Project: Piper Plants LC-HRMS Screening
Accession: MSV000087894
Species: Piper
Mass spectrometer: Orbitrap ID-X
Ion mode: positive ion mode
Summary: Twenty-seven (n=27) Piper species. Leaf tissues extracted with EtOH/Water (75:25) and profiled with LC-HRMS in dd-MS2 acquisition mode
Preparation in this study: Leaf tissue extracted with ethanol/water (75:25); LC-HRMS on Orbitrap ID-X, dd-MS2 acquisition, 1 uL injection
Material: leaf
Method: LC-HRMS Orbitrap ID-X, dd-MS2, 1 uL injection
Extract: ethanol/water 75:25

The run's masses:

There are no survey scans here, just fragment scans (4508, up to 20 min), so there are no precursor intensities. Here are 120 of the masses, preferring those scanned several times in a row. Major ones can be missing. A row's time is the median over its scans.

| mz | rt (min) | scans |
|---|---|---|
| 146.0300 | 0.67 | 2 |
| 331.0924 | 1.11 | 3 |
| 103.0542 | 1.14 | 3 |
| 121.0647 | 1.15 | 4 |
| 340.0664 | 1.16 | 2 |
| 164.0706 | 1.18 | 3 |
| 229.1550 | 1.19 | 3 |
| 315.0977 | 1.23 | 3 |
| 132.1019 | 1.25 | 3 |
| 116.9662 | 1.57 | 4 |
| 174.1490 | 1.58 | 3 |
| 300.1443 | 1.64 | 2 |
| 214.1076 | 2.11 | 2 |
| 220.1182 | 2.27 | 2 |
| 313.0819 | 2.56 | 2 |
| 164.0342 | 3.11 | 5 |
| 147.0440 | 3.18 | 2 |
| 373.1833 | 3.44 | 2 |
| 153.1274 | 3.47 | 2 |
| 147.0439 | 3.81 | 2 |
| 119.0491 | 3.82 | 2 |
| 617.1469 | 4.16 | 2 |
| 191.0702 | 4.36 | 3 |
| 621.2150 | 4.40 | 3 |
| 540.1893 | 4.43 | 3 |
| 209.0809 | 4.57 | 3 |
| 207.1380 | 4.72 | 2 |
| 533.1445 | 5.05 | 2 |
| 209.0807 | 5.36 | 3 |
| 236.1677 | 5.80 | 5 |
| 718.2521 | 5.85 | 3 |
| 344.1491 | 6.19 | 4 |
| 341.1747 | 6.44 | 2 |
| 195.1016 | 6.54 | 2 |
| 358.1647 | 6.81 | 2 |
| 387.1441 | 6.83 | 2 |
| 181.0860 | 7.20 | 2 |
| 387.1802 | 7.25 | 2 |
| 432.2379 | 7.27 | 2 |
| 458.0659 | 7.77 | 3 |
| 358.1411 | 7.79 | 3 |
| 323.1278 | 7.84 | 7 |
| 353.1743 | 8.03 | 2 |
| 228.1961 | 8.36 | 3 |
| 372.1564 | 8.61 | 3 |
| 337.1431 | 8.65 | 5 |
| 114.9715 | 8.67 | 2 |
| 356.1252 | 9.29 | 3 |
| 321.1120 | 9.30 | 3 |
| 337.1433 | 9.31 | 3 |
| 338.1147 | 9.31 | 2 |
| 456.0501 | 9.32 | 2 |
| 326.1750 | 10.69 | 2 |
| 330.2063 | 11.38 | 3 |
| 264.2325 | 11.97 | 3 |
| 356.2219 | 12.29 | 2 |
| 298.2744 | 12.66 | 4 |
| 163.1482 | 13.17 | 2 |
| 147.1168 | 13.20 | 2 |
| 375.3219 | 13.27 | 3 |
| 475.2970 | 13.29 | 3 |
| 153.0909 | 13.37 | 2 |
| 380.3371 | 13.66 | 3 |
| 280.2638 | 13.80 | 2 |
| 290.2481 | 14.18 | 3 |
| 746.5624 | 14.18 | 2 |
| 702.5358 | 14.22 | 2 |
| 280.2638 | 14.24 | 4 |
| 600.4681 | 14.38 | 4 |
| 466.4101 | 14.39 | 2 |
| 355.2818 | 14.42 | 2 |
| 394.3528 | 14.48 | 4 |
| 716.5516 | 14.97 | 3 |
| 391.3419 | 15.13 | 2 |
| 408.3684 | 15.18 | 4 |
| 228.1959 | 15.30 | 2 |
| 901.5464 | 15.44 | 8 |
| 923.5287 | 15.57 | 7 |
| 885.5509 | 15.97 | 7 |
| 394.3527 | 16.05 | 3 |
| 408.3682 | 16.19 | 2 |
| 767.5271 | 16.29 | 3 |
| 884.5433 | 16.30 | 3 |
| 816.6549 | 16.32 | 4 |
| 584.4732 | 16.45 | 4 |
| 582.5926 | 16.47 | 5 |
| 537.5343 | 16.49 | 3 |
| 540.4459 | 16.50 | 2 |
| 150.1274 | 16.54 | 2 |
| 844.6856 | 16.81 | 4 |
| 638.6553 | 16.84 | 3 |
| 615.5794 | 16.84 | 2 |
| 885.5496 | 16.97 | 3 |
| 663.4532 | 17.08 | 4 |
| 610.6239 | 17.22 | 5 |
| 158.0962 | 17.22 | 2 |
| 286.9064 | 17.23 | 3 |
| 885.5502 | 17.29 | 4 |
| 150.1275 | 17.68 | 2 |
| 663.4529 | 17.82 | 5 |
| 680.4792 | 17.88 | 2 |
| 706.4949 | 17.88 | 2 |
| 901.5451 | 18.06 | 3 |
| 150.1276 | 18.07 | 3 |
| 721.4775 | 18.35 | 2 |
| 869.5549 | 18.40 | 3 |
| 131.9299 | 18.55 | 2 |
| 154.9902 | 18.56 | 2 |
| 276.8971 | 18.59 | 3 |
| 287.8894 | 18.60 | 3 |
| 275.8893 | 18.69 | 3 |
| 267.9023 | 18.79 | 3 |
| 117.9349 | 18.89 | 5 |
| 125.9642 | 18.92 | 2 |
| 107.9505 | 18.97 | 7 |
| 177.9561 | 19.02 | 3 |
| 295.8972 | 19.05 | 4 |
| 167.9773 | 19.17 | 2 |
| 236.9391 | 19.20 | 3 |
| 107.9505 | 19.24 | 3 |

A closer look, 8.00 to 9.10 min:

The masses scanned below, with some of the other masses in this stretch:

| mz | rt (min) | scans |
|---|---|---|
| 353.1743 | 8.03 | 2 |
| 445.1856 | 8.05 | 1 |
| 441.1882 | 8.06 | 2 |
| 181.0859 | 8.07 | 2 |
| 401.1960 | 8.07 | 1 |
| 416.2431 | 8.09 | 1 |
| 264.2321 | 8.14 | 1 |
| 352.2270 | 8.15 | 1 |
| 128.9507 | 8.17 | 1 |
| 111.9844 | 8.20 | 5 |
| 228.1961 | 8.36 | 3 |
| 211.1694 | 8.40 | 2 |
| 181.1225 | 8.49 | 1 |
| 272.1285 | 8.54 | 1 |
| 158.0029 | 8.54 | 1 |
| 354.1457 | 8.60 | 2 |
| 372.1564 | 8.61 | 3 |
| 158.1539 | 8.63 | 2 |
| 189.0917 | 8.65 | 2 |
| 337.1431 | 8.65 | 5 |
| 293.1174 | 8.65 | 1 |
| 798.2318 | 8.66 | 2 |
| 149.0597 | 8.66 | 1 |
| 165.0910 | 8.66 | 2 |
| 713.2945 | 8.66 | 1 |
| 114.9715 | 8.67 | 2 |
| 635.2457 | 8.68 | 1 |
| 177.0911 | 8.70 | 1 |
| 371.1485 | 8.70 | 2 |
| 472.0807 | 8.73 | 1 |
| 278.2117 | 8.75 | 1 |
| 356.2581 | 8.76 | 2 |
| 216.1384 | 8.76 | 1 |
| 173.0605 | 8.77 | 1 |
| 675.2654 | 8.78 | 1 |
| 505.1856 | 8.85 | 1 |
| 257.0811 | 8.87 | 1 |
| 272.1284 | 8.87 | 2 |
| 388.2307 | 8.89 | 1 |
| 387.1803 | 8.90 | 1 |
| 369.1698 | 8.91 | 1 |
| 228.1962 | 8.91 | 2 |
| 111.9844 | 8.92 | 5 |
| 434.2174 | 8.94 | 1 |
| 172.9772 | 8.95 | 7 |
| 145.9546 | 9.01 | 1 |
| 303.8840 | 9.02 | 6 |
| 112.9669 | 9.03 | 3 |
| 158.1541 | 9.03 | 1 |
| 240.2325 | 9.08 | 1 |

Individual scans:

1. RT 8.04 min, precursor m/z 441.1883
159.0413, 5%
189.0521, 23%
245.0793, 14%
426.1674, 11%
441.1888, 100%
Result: Ion C23H30NaO7+, likely [M+Na]+ of C23H30O7; structure open.
Peak assignments:
  159.0413 C8H8NaO2+
  189.0521 C9H10NaO3+
  441.1888 C23H30NaO7+ (precursor)

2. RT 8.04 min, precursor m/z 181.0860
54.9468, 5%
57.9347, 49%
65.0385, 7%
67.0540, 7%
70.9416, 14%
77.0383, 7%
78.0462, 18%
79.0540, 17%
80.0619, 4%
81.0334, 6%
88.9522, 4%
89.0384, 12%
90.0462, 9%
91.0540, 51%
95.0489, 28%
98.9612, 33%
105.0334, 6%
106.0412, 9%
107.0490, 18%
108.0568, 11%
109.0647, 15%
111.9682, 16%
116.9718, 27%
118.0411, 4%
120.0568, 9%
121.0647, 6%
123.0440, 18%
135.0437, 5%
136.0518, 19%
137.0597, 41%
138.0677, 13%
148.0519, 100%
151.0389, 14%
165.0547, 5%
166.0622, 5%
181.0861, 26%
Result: Tentatively 3,4,5-Trimethoxybenzyl alcohol, COc1cc(CO)cc(OC)c1OC or a related isomer (C10H14O4, [M+H-H2O]+).
Structure candidates for C10H14O4 [M+H-H2O]+, most likely first:
  3,4,5-Trimethoxybenzyl alcohol, COc1cc(CO)cc(OC)c1OC, p=35%
  not listed, p=65%
Peak assignments:
  65.0385 C5H5+
  67.0540 C5H7+
  77.0383 C6H5+
  78.0462 C6H6+•
  79.0540 C6H7+
  81.0334 C5H5O+
  89.0384 C7H5+ (C3H8O3 lost)
  91.0540 C7H7+ (C3H6O3 lost)
  95.0489 C6H7O+ (C4H6O2 lost)
  105.0334 C7H5O+ (C3H8O2 lost)
  107.0490 C7H7O+ (C3H6O2 lost)
  108.0568 C7H8O+•
  109.0647 C7H9O+ (C3H4O2 lost)
  121.0647 C8H9O+ (C2H4O2 lost)
  123.0440 C7H7O2+ (C3H6O lost)
  135.0437 C8H7O2+ (C2H6O lost)
  136.0518 C8H8O2+•
  137.0597 C8H9O2+ (C2H4O lost)
  138.0677 C8H10O2+•
  148.0519 C9H8O2+•
  151.0389 C8H7O3+ (C2H6 lost)
  165.0547 C9H9O3+ (CH4 lost)
  181.0861 C10H13O3+ (precursor)

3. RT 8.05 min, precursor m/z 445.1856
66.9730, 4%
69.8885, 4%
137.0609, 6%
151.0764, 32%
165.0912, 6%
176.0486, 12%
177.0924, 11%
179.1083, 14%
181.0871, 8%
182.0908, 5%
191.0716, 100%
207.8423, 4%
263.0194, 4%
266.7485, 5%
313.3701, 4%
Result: Best ion formula, uncertain: C24H29O8+. Another ion of the same compound would help confirm this.

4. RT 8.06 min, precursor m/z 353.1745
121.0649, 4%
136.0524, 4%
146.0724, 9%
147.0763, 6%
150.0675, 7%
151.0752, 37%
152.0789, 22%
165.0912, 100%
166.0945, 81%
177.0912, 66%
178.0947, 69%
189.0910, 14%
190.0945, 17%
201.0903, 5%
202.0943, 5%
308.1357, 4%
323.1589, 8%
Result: Best ion formula, uncertain: C22H25O4+. This scan alone may not settle the call.
Peak assignments:
  121.0649 C8H9O+
  151.0752 C9H11O2+
  165.0912 C10H13O2+
  177.0912 C11H13O2+
  189.0910 C12H13O2+
  201.0903 C13H13O2+

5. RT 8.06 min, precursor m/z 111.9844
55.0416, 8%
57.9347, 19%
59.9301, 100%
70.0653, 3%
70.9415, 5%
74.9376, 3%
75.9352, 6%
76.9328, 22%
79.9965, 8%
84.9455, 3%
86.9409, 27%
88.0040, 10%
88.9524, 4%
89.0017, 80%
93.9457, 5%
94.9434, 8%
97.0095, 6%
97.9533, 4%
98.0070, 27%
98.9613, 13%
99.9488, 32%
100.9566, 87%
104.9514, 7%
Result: Reads as inorganic or metal-containing ion.

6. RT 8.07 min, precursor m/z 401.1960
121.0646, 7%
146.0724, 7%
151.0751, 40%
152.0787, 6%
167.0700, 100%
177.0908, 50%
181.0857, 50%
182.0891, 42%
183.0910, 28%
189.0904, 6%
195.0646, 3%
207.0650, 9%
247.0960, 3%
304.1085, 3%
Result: Ion C23H29O6+, likely [M+H]+ of C23H28O6; structure open.
Peak assignments:
  121.0646 C8H9O+
  151.0751 C9H11O2+
  167.0700 C9H11O3+
  177.0908 C11H13O2+
  181.0857 C10H13O3+
  189.0904 C12H13O2+
  207.0650 C11H11O4+

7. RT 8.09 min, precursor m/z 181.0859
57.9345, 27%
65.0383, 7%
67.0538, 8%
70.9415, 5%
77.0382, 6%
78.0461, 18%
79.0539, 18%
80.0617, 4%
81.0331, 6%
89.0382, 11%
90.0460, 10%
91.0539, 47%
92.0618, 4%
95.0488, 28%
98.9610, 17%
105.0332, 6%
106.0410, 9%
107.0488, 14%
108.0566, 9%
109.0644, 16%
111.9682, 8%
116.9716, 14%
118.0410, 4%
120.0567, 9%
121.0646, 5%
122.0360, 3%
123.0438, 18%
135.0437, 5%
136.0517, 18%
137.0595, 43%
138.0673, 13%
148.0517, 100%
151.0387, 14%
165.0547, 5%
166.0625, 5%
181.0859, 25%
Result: Composition C10H13O3+; not identified further.
Structure candidates for C10H14O4 [M+H-H2O]+, most likely first:
  3,4,5-Trimethoxybenzyl alcohol, COc1cc(CO)cc(OC)c1OC, p=16%
  not listed, p=84%
Peak assignments:
  65.0383 C5H5+
  67.0538 C5H7+
  77.0382 C6H5+
  78.0461 C6H6+•
  79.0539 C6H7+
  81.0331 C5H5O+
  89.0382 C7H5+ (C3H8O3 lost)
  91.0539 C7H7+ (C3H6O3 lost)
  95.0488 C6H7O+ (C4H6O2 lost)
  105.0332 C7H5O+ (C3H8O2 lost)
  107.0488 C7H7O+ (C3H6O2 lost)
  109.0644 C7H9O+ (C3H4O2 lost)
  121.0646 C8H9O+ (C2H4O2 lost)
  123.0438 C7H7O2+ (C3H6O lost)
  135.0437 C8H7O2+ (C2H6O lost)
  136.0517 C8H8O2+•
  137.0595 C8H9O2+ (C2H4O lost)
  138.0673 C8H10O2+•
  148.0517 C9H8O2+•
  151.0387 C8H7O3+ (C2H6 lost)
  165.0547 C9H9O3+ (CH4 lost)
  181.0859 C10H13O3+ (precursor)

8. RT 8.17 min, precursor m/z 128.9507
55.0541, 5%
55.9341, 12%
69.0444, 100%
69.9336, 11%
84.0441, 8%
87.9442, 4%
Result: Best ion formula, uncertain: C2H3Cl2O2+. The call may need more than this one scan. Much of the strong signal is not assigned to this ion.

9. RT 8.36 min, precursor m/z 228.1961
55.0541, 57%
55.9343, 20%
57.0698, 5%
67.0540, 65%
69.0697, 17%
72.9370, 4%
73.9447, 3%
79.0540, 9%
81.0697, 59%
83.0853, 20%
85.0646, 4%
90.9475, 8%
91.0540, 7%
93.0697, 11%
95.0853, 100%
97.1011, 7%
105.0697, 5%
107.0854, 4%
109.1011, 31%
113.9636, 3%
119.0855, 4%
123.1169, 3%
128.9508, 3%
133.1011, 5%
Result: Composition C13H26NO2+; not identified further.
Peak assignments:
  55.0541 C4H7+
  57.0698 C4H9+
  67.0540 C5H7+
  69.0697 C5H9+
  79.0540 C6H7+
  81.0697 C6H9+
  83.0853 C6H11+
  85.0646 C5H9O+
  91.0540 C7H7+
  93.0697 C7H9+
  95.0853 C7H11+
  97.1011 C7H13+
  105.0697 C8H9+
  109.1011 C8H13+
  119.0855 C9H11+
  133.1011 C10H13+

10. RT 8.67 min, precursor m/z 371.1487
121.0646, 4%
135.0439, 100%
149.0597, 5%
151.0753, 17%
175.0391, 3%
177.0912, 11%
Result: Tentatively Kusunokinin, COc1ccc(CC2COC(=O)C2Cc2ccc3c(c2)OCO3)cc1OC or a related isomer (C21H22O6, [M+H]+).
Structure candidates for C21H22O6 [M+H]+, most likely first:
  Kusunokinin, COc1ccc(CC2COC(=O)C2Cc2ccc3c(c2)OCO3)cc1OC, p=50%
  COc1ccc(CC2COC(=O)C2Cc2cccc3c2OCO3)cc1OC, p=4%
  not listed, p=46%
Peak assignments:
  135.0439 C8H7O2+
  149.0597 C9H9O2+
  151.0753 C9H11O2+
  177.0912 C11H13O2+

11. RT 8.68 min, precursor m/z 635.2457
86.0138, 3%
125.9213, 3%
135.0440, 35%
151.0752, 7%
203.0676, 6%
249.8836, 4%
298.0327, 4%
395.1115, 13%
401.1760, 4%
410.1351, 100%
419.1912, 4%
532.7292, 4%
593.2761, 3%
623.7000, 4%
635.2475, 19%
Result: Ranked ion formulas (unconfirmed): C33H40NaO11+, score 0.59. The first would be C33H40O11 as [M+Na]+. Under C33H40NaO11+: assigned product ions: 401.1760 C17H30NaO9+, 395.1115 C22H19O7+, 203.0676 C10H12NaO3+, 151.0752 C9H11O2+, 135.0440 C8H7O2+. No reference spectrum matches.

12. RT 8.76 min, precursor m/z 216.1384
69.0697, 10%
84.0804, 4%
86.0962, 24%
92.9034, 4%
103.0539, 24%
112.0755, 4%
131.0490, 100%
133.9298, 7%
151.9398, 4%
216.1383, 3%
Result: Tentatively N-Cinnamoylpiperidine, O=C(C=Cc1ccccc1)N1CCCCC1 (C14H17NO, [M+H]+).
Structure candidates for C14H17NO [M+H]+, most likely first:
  N-Cinnamoylpiperidine, O=C(C=Cc1ccccc1)N1CCCCC1, p=52%
  C=CCCCNC(=O)C=Cc1ccccc1 (in silico), p=3%
  not listed, p=45%
Peak assignments:
  69.0697 C5H9+
  86.0962 C5H12N+
  103.0539 C8H7+
  112.0755 C6H10NO+
  131.0490 C9H7O+ (C5H11N lost)
  216.1383 C14H18NO+ (precursor)

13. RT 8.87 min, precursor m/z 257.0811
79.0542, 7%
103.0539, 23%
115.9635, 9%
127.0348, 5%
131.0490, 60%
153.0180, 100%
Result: Ion C15H13O4+, likely [M+H]+ of C15H12O4; structure open.
Structure candidates for C15H12O4 [M+H]+, most likely first:
  O=C1CC(=C2C=CCC=C2)Oc2cc(O)cc(O)c21 (in silico), p=12%
  O=C1C=C(O)CC(=O)C1=C(O)C=Cc1ccccc1 (in silico), p=8%
  not listed, p=80%
Peak assignments:
  79.0542 C6H7+
  103.0539 C8H7+
  131.0490 C9H7O+
  153.0180 C7H5O4+

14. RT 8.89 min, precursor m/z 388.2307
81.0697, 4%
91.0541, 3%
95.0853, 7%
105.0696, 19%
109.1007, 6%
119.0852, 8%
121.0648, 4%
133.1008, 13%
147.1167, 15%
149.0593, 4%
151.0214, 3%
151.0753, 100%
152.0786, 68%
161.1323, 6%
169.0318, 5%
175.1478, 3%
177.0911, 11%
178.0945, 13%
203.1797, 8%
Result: By mass alone: 161.1323 C12H17+, 151.0753 C9H11O2+, 147.1167 C11H15+, 133.1008 C10H13+, 119.0852 C9H11+, 109.1007 C8H13+, 105.0696 C8H9+, 95.0853 C7H11+. No formula scored well. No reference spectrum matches.

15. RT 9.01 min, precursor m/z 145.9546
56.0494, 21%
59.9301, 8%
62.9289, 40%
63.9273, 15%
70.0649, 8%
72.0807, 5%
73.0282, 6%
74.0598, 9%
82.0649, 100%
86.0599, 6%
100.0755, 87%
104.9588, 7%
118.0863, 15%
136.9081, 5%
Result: No formula scored well. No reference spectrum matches.

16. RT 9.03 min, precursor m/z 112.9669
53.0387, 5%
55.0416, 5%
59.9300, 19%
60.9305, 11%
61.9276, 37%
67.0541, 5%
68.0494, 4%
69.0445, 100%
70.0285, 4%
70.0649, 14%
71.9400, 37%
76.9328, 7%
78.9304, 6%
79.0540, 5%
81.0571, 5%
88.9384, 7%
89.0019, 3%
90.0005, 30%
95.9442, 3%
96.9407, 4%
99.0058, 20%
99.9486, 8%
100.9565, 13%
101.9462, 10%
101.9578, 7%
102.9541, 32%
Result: Reads as inorganic or metal-containing ion.

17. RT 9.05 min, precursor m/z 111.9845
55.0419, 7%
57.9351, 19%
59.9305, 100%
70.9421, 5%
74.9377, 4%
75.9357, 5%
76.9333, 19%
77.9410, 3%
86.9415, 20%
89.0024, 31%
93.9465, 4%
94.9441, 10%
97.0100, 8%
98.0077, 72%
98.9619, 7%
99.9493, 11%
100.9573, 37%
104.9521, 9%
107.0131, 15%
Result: Reads as inorganic or metal-containing ion.

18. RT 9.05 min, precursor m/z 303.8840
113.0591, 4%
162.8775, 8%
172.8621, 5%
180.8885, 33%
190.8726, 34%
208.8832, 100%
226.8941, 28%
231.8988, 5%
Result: Reads as inorganic or metal-containing ion.

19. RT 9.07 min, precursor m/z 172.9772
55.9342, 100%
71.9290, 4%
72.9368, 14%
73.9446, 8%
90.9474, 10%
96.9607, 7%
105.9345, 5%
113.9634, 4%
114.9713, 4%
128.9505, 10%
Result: Reads as inorganic or metal-containing ion.

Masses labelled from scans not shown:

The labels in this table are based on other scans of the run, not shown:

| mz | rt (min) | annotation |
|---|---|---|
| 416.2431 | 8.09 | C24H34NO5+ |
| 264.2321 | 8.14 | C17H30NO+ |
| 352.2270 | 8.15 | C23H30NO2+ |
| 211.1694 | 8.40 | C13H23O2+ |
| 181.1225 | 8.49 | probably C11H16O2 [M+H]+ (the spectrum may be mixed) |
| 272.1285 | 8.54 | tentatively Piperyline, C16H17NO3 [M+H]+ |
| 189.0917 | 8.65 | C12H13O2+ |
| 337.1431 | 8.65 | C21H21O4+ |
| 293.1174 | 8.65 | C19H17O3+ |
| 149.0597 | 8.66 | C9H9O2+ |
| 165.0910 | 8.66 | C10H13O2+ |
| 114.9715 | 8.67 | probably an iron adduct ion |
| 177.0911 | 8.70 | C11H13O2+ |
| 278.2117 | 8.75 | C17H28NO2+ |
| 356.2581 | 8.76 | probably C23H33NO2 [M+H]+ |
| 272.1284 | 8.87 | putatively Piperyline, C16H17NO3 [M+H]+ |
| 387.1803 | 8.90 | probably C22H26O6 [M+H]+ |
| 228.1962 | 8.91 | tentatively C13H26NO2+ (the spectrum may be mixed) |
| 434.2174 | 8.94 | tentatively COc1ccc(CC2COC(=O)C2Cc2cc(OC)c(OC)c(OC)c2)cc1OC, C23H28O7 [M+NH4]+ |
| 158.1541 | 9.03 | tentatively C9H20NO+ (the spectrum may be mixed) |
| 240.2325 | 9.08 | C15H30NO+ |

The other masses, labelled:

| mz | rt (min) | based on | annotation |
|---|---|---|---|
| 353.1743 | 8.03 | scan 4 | tentatively C22H25O4+ |
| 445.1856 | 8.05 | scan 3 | tentatively C24H29O8+ |
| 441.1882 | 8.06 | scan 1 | probably C23H30O7 [M+Na]+ |
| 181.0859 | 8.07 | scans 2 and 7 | tentatively 3,4,5-Trimethoxybenzyl alcohol or an isomer, C10H14O4 [M+H-H2O]+ |
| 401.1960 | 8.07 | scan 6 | probably C23H28O6 [M+H]+ |
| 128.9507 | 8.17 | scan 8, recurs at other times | tentatively C2H3Cl2O2+ (the spectrum may be mixed) (perhaps background, or a peak's tail) |
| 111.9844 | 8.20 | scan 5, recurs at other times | probably an inorganic or metal-containing ion (perhaps background, or a peak's tail) |
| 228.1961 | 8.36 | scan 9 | C13H26NO2+ |
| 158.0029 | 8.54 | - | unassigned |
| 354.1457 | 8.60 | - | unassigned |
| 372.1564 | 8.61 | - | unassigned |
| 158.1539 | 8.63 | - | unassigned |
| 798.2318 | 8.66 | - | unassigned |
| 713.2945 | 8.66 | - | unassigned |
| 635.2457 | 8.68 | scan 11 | unassigned |
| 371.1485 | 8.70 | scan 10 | tentatively Kusunokinin or an isomer, C21H22O6 [M+H]+ |
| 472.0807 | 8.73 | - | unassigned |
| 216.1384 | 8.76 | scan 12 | tentatively N-Cinnamoylpiperidine, C14H17NO [M+H]+ |
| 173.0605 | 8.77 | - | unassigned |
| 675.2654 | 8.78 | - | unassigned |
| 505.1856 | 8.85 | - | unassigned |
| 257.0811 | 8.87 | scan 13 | probably C15H12O4 [M+H]+ |
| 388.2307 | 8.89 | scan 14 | unassigned |
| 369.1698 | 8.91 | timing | probably [M+H-H2O]+ of the molecule that gives 387.1803 (C22H26O6) |
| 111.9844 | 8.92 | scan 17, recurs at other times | probably an inorganic or metal-containing ion (perhaps background, or a peak's tail) |
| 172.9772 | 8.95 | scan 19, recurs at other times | probably an inorganic or metal-containing ion (perhaps background, or a peak's tail) |
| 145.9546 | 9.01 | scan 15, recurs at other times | unassigned (perhaps background, or a peak's tail) |
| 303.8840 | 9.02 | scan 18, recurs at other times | probably an inorganic or metal-containing ion (perhaps background, or a peak's tail) |
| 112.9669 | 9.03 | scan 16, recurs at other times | probably an inorganic or metal-containing ion (perhaps background, or a peak's tail) |

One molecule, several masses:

- At 8.90 min, 2 masses probably come from one molecule, C22H26O6: 387.1803 [M+H]+ and 369.1698 [M+H-H2O]+.